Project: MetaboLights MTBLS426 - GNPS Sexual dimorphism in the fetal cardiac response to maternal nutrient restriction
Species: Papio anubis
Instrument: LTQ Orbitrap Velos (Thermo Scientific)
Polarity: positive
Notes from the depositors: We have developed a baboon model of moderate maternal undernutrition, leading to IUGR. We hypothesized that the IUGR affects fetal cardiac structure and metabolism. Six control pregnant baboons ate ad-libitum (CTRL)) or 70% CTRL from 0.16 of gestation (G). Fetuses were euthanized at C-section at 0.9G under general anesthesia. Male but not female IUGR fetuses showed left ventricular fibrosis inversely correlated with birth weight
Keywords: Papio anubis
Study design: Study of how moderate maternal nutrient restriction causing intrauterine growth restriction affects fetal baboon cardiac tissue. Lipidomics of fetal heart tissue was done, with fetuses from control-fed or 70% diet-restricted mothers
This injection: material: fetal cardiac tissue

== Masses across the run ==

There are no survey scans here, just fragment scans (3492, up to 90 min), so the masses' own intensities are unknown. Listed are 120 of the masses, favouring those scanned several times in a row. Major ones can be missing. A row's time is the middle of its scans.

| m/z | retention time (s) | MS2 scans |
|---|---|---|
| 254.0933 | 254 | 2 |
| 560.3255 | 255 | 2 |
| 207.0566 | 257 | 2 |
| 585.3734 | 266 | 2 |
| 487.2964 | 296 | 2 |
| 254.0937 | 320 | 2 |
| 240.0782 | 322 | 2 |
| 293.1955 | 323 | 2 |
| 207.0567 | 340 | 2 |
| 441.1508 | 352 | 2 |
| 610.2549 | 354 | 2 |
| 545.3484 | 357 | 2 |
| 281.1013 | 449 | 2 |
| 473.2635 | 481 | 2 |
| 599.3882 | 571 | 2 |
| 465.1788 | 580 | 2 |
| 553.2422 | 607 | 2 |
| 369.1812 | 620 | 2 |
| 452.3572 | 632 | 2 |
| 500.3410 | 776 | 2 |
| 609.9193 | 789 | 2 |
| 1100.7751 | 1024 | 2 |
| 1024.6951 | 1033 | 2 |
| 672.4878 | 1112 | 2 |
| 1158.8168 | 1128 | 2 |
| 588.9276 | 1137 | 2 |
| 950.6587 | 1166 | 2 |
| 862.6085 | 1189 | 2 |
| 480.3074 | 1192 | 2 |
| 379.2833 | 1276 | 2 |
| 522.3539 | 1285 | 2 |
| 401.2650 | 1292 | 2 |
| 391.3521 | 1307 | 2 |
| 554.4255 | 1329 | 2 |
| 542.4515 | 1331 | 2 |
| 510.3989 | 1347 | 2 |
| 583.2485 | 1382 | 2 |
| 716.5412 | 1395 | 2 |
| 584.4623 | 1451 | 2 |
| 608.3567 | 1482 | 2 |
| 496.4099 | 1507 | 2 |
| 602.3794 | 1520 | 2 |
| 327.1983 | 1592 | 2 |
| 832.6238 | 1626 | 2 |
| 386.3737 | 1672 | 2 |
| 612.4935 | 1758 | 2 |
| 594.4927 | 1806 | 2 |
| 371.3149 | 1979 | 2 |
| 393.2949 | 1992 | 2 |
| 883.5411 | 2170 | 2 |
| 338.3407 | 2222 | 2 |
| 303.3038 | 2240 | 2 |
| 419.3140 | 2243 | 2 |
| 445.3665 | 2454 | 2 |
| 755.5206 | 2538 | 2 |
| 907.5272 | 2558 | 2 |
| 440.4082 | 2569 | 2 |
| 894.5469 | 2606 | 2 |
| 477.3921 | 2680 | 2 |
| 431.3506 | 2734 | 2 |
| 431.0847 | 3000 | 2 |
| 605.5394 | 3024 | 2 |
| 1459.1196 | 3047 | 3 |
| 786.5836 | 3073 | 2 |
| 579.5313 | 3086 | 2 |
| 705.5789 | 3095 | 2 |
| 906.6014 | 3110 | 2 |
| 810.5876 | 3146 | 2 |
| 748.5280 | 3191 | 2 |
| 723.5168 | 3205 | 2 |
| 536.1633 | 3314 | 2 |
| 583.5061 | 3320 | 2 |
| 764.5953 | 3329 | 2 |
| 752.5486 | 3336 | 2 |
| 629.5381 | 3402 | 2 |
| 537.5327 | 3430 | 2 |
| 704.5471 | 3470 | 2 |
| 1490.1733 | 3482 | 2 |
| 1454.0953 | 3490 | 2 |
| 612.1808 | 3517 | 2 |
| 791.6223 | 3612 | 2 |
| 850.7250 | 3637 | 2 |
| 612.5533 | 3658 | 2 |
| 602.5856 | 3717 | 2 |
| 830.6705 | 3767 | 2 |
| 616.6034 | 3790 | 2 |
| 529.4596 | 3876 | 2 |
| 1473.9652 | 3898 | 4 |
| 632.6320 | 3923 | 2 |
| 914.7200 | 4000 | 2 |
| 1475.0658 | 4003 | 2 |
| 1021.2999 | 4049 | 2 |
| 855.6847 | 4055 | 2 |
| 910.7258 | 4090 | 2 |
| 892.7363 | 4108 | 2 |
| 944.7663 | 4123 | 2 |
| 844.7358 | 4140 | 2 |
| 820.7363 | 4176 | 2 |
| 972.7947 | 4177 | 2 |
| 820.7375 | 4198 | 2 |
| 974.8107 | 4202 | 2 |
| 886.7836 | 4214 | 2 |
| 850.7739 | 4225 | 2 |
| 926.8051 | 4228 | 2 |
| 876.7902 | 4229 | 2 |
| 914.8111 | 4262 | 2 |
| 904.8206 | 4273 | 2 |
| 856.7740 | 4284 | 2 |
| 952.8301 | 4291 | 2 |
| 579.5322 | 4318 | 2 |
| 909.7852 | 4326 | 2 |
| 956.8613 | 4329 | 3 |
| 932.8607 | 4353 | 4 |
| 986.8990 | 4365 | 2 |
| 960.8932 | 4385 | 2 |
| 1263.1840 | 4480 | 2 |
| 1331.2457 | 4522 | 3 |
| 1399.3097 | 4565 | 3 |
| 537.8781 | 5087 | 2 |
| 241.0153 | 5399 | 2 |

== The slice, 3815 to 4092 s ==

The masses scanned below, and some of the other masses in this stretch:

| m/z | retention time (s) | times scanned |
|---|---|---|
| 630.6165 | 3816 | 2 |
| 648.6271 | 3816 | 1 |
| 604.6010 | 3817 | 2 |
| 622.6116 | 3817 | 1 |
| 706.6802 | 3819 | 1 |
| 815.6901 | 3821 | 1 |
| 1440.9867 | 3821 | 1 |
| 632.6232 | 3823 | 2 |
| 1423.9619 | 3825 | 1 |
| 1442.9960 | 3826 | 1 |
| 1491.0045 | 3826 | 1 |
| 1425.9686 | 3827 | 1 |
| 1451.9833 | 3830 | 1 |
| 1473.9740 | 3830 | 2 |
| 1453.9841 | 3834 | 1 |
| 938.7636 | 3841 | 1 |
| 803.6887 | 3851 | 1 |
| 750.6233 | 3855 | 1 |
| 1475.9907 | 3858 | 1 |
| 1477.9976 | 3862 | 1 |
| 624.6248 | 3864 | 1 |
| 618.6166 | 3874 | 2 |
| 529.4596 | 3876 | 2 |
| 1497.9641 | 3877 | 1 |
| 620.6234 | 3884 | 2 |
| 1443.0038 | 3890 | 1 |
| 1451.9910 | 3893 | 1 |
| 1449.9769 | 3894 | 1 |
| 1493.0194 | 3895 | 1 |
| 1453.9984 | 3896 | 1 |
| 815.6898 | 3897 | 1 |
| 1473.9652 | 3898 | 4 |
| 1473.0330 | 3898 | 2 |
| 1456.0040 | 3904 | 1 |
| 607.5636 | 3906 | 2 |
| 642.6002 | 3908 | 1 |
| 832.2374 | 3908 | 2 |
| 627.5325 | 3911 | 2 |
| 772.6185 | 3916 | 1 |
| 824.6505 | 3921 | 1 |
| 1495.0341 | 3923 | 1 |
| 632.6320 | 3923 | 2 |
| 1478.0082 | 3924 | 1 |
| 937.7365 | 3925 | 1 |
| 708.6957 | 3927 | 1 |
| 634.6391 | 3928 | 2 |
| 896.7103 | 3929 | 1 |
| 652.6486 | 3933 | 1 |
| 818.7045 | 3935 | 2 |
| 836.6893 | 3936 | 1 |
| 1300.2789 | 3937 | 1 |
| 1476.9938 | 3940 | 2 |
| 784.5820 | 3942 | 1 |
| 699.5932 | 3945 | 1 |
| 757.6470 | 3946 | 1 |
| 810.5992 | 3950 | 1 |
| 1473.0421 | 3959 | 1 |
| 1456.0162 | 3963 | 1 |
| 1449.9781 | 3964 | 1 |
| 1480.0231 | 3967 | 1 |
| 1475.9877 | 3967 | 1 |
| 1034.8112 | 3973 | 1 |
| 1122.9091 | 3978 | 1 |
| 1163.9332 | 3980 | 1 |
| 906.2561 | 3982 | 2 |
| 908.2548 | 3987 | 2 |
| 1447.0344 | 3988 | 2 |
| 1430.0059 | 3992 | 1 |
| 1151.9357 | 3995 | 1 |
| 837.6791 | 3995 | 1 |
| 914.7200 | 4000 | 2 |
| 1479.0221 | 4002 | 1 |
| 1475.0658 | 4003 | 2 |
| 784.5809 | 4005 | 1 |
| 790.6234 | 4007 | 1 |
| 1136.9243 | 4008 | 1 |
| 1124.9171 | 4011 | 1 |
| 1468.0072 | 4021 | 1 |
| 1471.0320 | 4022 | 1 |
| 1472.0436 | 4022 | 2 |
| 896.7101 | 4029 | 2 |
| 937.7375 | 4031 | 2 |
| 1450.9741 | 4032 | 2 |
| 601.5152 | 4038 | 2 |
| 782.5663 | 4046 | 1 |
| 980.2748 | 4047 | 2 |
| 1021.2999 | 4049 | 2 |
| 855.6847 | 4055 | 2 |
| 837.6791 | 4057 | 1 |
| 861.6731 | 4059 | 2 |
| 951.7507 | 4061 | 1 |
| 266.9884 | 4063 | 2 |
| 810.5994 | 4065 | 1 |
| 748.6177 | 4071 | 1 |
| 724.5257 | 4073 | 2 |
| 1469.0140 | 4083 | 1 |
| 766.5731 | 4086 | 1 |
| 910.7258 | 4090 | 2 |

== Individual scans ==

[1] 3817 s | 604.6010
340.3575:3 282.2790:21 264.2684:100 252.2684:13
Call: Level 3: Cer 18:1;O2/22:0 | C40H79NO3 | [M+H-H2O]+.
Peak assignments: m/z 252.2684 C17H34N+ | m/z 264.2684 C18H34N+ | m/z 282.2790 C18H36NO+

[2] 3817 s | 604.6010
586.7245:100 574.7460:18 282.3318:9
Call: Ion formula C40H78NO2+; adduct and structure open. This scan alone may not settle the call. Much of the strong signal is not assigned to this ion.

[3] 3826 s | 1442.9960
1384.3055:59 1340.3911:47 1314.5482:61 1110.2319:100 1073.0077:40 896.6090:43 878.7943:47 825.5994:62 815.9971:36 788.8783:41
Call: Ion formula probably C79H146NO17P2+. This scan alone may not settle the call. Much of the strong signal is not assigned to this ion.

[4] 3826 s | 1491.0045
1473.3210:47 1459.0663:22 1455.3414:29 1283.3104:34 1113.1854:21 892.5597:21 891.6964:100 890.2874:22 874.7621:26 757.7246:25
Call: Ion formula probably C83H146NO17P2+. Much of the strong signal is not assigned to this ion.

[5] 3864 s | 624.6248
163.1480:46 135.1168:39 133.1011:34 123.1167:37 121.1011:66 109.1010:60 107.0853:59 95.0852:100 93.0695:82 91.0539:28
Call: Ion formula probably C40H82NO3+.
Peak assignments: m/z 91.0539 C7H7+ | m/z 93.0695 C7H9+ | m/z 95.0852 C7H11+ | m/z 107.0853 C8H11+ | m/z 109.1010 C8H13+ | m/z 121.1011 C9H13+ | m/z 123.1167 C9H15+ | m/z 133.1011 C10H13+ | m/z 135.1168 C10H15+ | m/z 163.1480 C12H19+

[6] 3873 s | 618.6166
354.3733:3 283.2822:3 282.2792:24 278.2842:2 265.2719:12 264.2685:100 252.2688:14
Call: ceramide; Cer 18:1;O2/23:0; C41H81NO3; [M+H-H2O]+.
Peak assignments: m/z 252.2688 C17H34N+ | m/z 264.2685 C18H34N+ | m/z 282.2792 C18H36NO+

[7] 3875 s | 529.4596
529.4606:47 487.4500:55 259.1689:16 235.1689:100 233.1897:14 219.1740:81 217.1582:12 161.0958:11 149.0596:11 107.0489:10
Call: Ion formula probably C35H61O3+.
Peak assignments: m/z 107.0489 C7H7O+ | m/z 149.0596 C9H9O2+ | m/z 161.0958 C11H13O+ | m/z 217.1582 C15H21O+ | m/z 219.1740 C15H23O+ | m/z 233.1897 C16H25O+ | m/z 235.1689 C15H23O2+ | m/z 259.1689 C17H23O2+ | m/z 487.4500 C33H59O2+ (loss of C2H2O) | m/z 529.4606 C35H61O3+ (precursor)
Possible structures for C35H60O3 [M+H]+ (probability): 0.12 CCCCCCCCCCCCCCCCCCOC(=O)C=Cc1cc(C(C)(C)C)c(O)c(C(C)(C)C)c1 | 0.88 other

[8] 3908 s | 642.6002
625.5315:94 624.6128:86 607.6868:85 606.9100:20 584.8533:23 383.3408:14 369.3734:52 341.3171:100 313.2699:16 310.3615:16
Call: Ion formula probably C39H80NO5+.

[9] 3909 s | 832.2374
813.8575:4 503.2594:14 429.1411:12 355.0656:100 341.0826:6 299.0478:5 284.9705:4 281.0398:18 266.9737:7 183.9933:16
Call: Reads as siloxane background ion. This scan alone may not settle the call.

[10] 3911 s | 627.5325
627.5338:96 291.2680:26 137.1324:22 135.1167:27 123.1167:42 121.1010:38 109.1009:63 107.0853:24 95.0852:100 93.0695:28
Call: Ion C41H71O4+, likely [M+H-H2O]+ of C41H72O5; structure open. Likely class: Glycerolipids.
Peak assignments: m/z 93.0695 C7H9+ | m/z 95.0852 C7H11+ | m/z 107.0853 C8H11+ | m/z 109.1009 C8H13+ | m/z 121.1010 C9H13+ | m/z 123.1167 C9H15+ | m/z 135.1167 C10H15+ | m/z 137.1324 C10H17+ | m/z 291.2680 C20H35O+ | m/z 627.5338 C41H71O4+ (precursor)

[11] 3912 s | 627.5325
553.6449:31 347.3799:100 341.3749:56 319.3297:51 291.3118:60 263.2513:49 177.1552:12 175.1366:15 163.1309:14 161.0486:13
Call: Ion formula C41H71O4+; adduct and structure open. This scan alone may not settle the call. Much of the strong signal is not assigned to this ion.

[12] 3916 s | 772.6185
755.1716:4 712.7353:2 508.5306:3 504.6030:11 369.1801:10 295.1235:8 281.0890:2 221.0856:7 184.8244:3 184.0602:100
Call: Tentatively the lipid PC 36:0 (C44H88NO8P, [M+H-H2O]+).
Peak assignments: m/z 184.0602 C8H10NO4+ | m/z 369.1801 C19H30O5P+

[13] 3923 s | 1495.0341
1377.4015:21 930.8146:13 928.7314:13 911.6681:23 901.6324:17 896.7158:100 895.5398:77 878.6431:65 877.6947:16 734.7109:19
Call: Ion formula probably C83H150NO17P2+. Much of the strong signal is not assigned to this ion.

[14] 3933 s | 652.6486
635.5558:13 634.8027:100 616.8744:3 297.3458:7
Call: Ion formula probably C42H84NO3+. The selected precursor is its M+2 isotope peak.

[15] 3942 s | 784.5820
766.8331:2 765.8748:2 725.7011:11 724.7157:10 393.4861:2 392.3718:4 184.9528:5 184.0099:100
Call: Ion formula probably C44H83NO8P+.

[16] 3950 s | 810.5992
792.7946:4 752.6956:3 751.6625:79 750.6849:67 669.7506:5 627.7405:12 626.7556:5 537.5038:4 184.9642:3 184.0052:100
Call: Ion formula probably C46H85NO8P+. Much of the strong signal is not assigned to this ion.

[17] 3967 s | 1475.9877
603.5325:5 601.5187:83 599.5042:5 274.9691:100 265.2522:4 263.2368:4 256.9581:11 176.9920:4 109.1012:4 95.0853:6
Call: Ion formula probably C81H146NaO17P2+.
Peak assignments: m/z 95.0853 C7H11+ | m/z 176.9920 C3H7NaO5P+ | m/z 256.9581 C3H8NaO8P2+ | m/z 265.2522 C18H33O+ | m/z 274.9691 C3H10NaO9P2+

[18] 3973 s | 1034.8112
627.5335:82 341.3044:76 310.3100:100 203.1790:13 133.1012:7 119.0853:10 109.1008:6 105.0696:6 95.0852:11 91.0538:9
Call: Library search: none. Formula: undetermined. Small ions: 133.1012 C10H13+, 119.0853 C9H11+, 109.1008 C8H13+, 105.0696 C8H9+, 95.0852 C7H11+, 91.0538 C7H7+.

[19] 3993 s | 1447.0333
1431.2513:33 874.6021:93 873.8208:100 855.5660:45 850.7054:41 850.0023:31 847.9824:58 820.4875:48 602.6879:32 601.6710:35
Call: Ion formula probably C79H150NO17P2+. This scan alone may not settle the call. Much of the strong signal is not assigned to this ion.

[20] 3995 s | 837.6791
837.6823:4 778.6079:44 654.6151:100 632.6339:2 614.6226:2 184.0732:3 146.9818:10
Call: Likely the lipid SM 42:1;O2 (C47H95N2O6P, [M+Na]+).
Peak assignments: m/z 146.9818 C2H5NaO4P+ | m/z 778.6079 C44H86NNaO6P+ (loss of C3H9N) | m/z 837.6823 C47H95N2NaO6P+ (precursor)

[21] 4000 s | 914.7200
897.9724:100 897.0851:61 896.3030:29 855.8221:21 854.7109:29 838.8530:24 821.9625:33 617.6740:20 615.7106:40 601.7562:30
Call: Ion formula probably C59H96NO6+. Much of the strong signal is not assigned to this ion.

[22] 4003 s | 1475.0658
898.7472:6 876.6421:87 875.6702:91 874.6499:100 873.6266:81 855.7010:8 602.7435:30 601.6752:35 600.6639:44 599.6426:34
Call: Ion formula probably C81H154NO17P2+. This scan alone may not settle the call. Much of the strong signal is not assigned to this ion.

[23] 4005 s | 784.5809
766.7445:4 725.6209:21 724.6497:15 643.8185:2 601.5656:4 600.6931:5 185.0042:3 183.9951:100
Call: Likely the lipid PC 36:3 (C44H82NO8P, [M+H]+). This scan alone may not settle the call.
Peak assignments: m/z 601.5656 C37H78O3P+

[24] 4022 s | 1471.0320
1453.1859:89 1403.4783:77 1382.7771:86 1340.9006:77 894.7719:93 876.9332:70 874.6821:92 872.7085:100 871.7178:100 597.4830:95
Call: Ion formula probably C81H150NO17P2+. Much of the strong signal is not assigned to this ion.

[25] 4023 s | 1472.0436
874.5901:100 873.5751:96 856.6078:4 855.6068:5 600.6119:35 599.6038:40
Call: Ion formula probably C81H150NO17P2+. The selected precursor is its M+1 isotope peak.

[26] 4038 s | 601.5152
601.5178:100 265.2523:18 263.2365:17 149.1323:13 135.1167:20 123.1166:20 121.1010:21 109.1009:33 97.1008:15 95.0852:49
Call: Ion C39H69O4+, likely [M+H-H2O]+ of C39H70O5; structure open.
Peak assignments: m/z 95.0852 C7H11+ | m/z 97.1008 C7H13+ | m/z 109.1009 C8H13+ | m/z 121.1010 C9H13+ | m/z 123.1166 C9H15+ | m/z 135.1167 C10H15+ | m/z 149.1323 C11H17+ | m/z 263.2365 C18H31O+ | m/z 265.2523 C18H33O+ | m/z 601.5178 C39H69O4+ (precursor)

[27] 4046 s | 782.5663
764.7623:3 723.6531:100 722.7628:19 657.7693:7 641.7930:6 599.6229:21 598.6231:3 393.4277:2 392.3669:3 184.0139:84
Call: Ion formula probably C44H81NO8P+. Much of the strong signal is not assigned to this ion.

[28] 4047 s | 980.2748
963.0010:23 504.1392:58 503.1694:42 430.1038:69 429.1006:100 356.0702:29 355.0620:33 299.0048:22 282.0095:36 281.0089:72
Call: Reads as siloxane background ion. This scan alone may not settle the call.

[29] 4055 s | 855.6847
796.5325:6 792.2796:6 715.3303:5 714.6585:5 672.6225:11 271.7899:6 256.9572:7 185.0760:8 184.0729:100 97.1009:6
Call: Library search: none. Formula: undetermined. Small ions: 97.1009 C7H13+.

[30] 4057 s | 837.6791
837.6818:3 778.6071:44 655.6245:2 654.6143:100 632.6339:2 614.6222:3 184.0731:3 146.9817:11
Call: Likely the lipid SM 42:1;O2 (C47H95N2O6P, [M+Na]+).
Peak assignments: m/z 146.9817 C2H5NaO4P+ | m/z 778.6071 C44H86NNaO6P+ (loss of C3H9N) | m/z 837.6818 C47H95N2NaO6P+ (precursor)

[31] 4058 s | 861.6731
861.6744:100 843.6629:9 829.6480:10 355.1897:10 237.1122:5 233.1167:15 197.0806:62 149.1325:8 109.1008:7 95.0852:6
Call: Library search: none. Formula: undetermined. Precursor loses H2O to 843.6629, CH4O to 829.6480. Small ions: 149.1325 C11H17+, 109.1008 C8H13+, 95.0852 C7H11+.

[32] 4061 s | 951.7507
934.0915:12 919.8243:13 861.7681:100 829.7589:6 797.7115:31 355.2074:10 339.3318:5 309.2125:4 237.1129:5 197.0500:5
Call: Ion formula probably C55H104N2O8P+.
Peak assignments: m/z 237.1129 C13H17O4+

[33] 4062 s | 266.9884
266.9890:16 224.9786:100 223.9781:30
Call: Reads as inorganic or metal-containing ion.

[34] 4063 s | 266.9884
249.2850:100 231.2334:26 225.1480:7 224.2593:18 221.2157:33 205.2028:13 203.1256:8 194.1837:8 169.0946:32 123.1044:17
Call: Reads as inorganic or metal-containing ion. This scan alone may not settle the call.

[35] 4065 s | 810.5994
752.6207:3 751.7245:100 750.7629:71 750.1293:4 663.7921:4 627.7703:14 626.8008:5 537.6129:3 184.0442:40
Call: Ion formula probably C46H85NO8P+. Much of the strong signal is not assigned to this ion.

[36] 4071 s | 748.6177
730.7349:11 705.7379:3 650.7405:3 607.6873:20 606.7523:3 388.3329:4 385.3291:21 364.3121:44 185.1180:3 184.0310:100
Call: Ion formula probably C42H87NO7P+. This scan alone may not settle the call.

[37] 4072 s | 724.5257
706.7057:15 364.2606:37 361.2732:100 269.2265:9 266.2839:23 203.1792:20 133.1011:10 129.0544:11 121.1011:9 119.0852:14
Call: Ion formula C41H75NO7P+; adduct and structure open. Likely class: Glycerophospholipids.
Peak assignments: m/z 119.0852 C9H11+ | m/z 121.1011 C9H13+ | m/z 129.0544 C6H9O3+ | m/z 133.1011 C10H13+ | m/z 203.1792 C15H23+ | m/z 266.2839 C18H36N+ | m/z 269.2265 C20H29+ | m/z 361.2732 C23H37O3+

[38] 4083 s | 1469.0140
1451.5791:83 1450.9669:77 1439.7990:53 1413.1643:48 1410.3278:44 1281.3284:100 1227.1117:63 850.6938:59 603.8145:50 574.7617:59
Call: Ion formula probably C81H148NO17P2+. Much of the strong signal is not assigned to this ion.

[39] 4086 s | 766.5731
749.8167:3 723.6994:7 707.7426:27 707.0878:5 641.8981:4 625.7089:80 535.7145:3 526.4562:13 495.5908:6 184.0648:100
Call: Tentatively the lipid PC 36:3 (C44H82NO8P, [M+H-H2O]+).

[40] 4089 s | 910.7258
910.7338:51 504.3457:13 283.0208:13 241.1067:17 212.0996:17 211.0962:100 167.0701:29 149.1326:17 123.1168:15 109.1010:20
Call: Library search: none. Formula: undetermined. Small ions: 149.1326 C11H17+, 123.1168 C9H15+, 109.1010 C8H13+.

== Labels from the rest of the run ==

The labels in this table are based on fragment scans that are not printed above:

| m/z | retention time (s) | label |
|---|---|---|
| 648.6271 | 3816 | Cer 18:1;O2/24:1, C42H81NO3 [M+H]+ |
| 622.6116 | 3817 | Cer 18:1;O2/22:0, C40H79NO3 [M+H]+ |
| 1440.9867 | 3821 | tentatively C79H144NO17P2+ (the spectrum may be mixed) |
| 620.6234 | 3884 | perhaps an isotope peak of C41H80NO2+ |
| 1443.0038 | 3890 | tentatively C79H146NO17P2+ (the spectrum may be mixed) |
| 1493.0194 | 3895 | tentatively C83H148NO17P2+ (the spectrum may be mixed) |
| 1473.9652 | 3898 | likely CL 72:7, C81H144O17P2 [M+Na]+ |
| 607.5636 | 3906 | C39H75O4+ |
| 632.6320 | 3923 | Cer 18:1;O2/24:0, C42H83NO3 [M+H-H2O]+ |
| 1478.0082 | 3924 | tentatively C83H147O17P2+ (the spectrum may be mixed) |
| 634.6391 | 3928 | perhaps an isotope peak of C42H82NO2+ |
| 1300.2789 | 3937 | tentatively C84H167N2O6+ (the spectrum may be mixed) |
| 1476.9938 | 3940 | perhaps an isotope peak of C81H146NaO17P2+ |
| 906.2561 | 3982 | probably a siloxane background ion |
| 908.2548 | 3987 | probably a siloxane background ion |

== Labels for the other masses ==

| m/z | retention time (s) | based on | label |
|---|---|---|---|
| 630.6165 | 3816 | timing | probably [M+H-H2O]+ of the molecule that gives 648.6271 (Cer 18:1;O2/24:1) |
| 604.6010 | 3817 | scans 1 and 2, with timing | probably [M+H-H2O]+ of the molecule that gives 622.6116 (Cer 18:1;O2/22:0) |
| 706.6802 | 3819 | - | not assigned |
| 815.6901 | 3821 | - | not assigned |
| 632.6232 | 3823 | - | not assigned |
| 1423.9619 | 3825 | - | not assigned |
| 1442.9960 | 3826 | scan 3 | tentatively C79H146NO17P2+ (the spectrum may be mixed) |
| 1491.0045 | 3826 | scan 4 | tentatively C83H146NO17P2+ (the spectrum may be mixed) |
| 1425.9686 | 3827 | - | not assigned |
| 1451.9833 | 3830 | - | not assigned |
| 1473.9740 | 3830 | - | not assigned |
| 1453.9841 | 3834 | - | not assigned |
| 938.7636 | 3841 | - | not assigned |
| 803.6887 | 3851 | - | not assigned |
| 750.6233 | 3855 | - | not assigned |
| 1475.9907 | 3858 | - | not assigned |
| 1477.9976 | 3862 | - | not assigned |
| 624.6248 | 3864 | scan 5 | tentatively C40H82NO3+ |
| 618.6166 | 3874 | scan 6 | Cer 18:1;O2/23:0, C41H81NO3 [M+H-H2O]+ |
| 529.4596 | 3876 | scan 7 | tentatively C35H61O3+ |
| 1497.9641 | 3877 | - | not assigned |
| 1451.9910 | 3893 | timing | probably [M+H]+ of the molecule that gives 1473.9652 (likely CL 72:7) |
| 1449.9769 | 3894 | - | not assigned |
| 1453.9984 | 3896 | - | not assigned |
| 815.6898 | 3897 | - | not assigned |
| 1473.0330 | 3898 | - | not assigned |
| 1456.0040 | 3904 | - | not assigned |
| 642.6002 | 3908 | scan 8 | tentatively C39H80NO5+ |
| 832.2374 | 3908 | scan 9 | probably a siloxane background ion |
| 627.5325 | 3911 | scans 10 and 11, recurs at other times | probably C41H72O5 [M+H-H2O]+ (perhaps background, or a peak's tail) |
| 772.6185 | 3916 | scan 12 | tentatively PC 36:0, C44H88NO8P [M+H-H2O]+ |
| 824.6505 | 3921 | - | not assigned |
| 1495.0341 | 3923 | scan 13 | tentatively C83H150NO17P2+ (the spectrum may be mixed) |
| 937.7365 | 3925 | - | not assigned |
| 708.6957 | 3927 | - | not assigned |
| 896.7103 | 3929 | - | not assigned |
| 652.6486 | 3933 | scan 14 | perhaps an isotope peak of C42H84NO3+ |
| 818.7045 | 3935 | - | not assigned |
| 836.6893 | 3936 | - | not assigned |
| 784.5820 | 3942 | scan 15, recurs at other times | tentatively C44H83NO8P+ (perhaps background, or a peak's tail) |
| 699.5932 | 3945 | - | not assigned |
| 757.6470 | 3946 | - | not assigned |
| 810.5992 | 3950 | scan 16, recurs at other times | tentatively C46H85NO8P+ (the spectrum may be mixed) (perhaps background, or a peak's tail) |
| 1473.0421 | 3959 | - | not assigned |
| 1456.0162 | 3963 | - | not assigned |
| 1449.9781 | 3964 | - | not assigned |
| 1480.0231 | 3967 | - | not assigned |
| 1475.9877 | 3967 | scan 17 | tentatively C81H146NaO17P2+ |
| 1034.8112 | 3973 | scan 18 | not assigned |
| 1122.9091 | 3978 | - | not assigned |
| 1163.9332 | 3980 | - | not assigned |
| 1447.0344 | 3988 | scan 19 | tentatively C79H150NO17P2+ (the spectrum may be mixed) |
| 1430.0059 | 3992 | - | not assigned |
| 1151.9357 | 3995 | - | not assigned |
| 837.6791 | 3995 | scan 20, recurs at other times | likely SM 42:1;O2, C47H95N2O6P [M+Na]+ (perhaps background, or a peak's tail) |
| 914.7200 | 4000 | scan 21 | tentatively C59H96NO6+ (the spectrum may be mixed) |
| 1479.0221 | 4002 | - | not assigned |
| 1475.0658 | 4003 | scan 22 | tentatively C81H154NO17P2+ (the spectrum may be mixed) |
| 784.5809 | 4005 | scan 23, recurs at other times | likely PC 36:3, C44H82NO8P [M+H]+ (perhaps background, or a peak's tail) |
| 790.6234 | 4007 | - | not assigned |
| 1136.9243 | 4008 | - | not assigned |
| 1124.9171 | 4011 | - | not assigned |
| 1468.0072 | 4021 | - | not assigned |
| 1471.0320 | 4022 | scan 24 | tentatively C81H150NO17P2+ (the spectrum may be mixed) |
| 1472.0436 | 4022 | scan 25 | perhaps an isotope peak of C81H150NO17P2+ |
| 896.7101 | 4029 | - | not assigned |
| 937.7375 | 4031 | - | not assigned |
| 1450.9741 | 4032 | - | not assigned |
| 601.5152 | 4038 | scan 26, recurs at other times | probably C39H70O5 [M+H-H2O]+ (perhaps background, or a peak's tail) |
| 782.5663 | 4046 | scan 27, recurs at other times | tentatively C44H81NO8P+ (the spectrum may be mixed) (perhaps background, or a peak's tail) |
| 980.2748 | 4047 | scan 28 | probably a siloxane background ion |
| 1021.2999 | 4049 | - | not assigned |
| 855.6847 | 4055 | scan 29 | not assigned |
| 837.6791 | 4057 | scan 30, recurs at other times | likely SM 42:1;O2, C47H95N2O6P [M+Na]+ (perhaps background, or a peak's tail) |
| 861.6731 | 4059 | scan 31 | not assigned |
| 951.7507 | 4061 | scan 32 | tentatively C55H104N2O8P+ |
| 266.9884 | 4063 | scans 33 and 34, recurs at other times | probably an inorganic or metal-containing ion (perhaps background, or a peak's tail) |
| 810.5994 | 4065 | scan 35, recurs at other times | tentatively C46H85NO8P+ (the spectrum may be mixed) (perhaps background, or a peak's tail) |
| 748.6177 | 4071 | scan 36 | tentatively C42H87NO7P+ |
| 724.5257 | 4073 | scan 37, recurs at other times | C41H75NO7P+ (perhaps background, or a peak's tail) |
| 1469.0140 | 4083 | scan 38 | tentatively C81H148NO17P2+ (the spectrum may be mixed) |
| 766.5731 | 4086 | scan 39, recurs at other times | tentatively PC 36:3, C44H82NO8P [M+H-H2O]+ (perhaps background, or a peak's tail) |
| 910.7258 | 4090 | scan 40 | not assigned |

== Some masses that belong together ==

- At 3816 s, 2 masses probably come from one molecule, Cer 18:1;O2/24:1 (C42H81NO3): 648.6271 [M+H]+ and 630.6165 [M+H-H2O]+.
- At 3817 s, 2 masses probably come from one molecule, Cer 18:1;O2/22:0 (C40H79NO3): 622.6116 [M+H]+ and 604.6010 [M+H-H2O]+.
- At 3898 s, 2 masses probably come from one molecule, likely CL 72:7 (C81H144O17P2): 1473.9652 [M+Na]+ and 1451.9910 [M+H]+.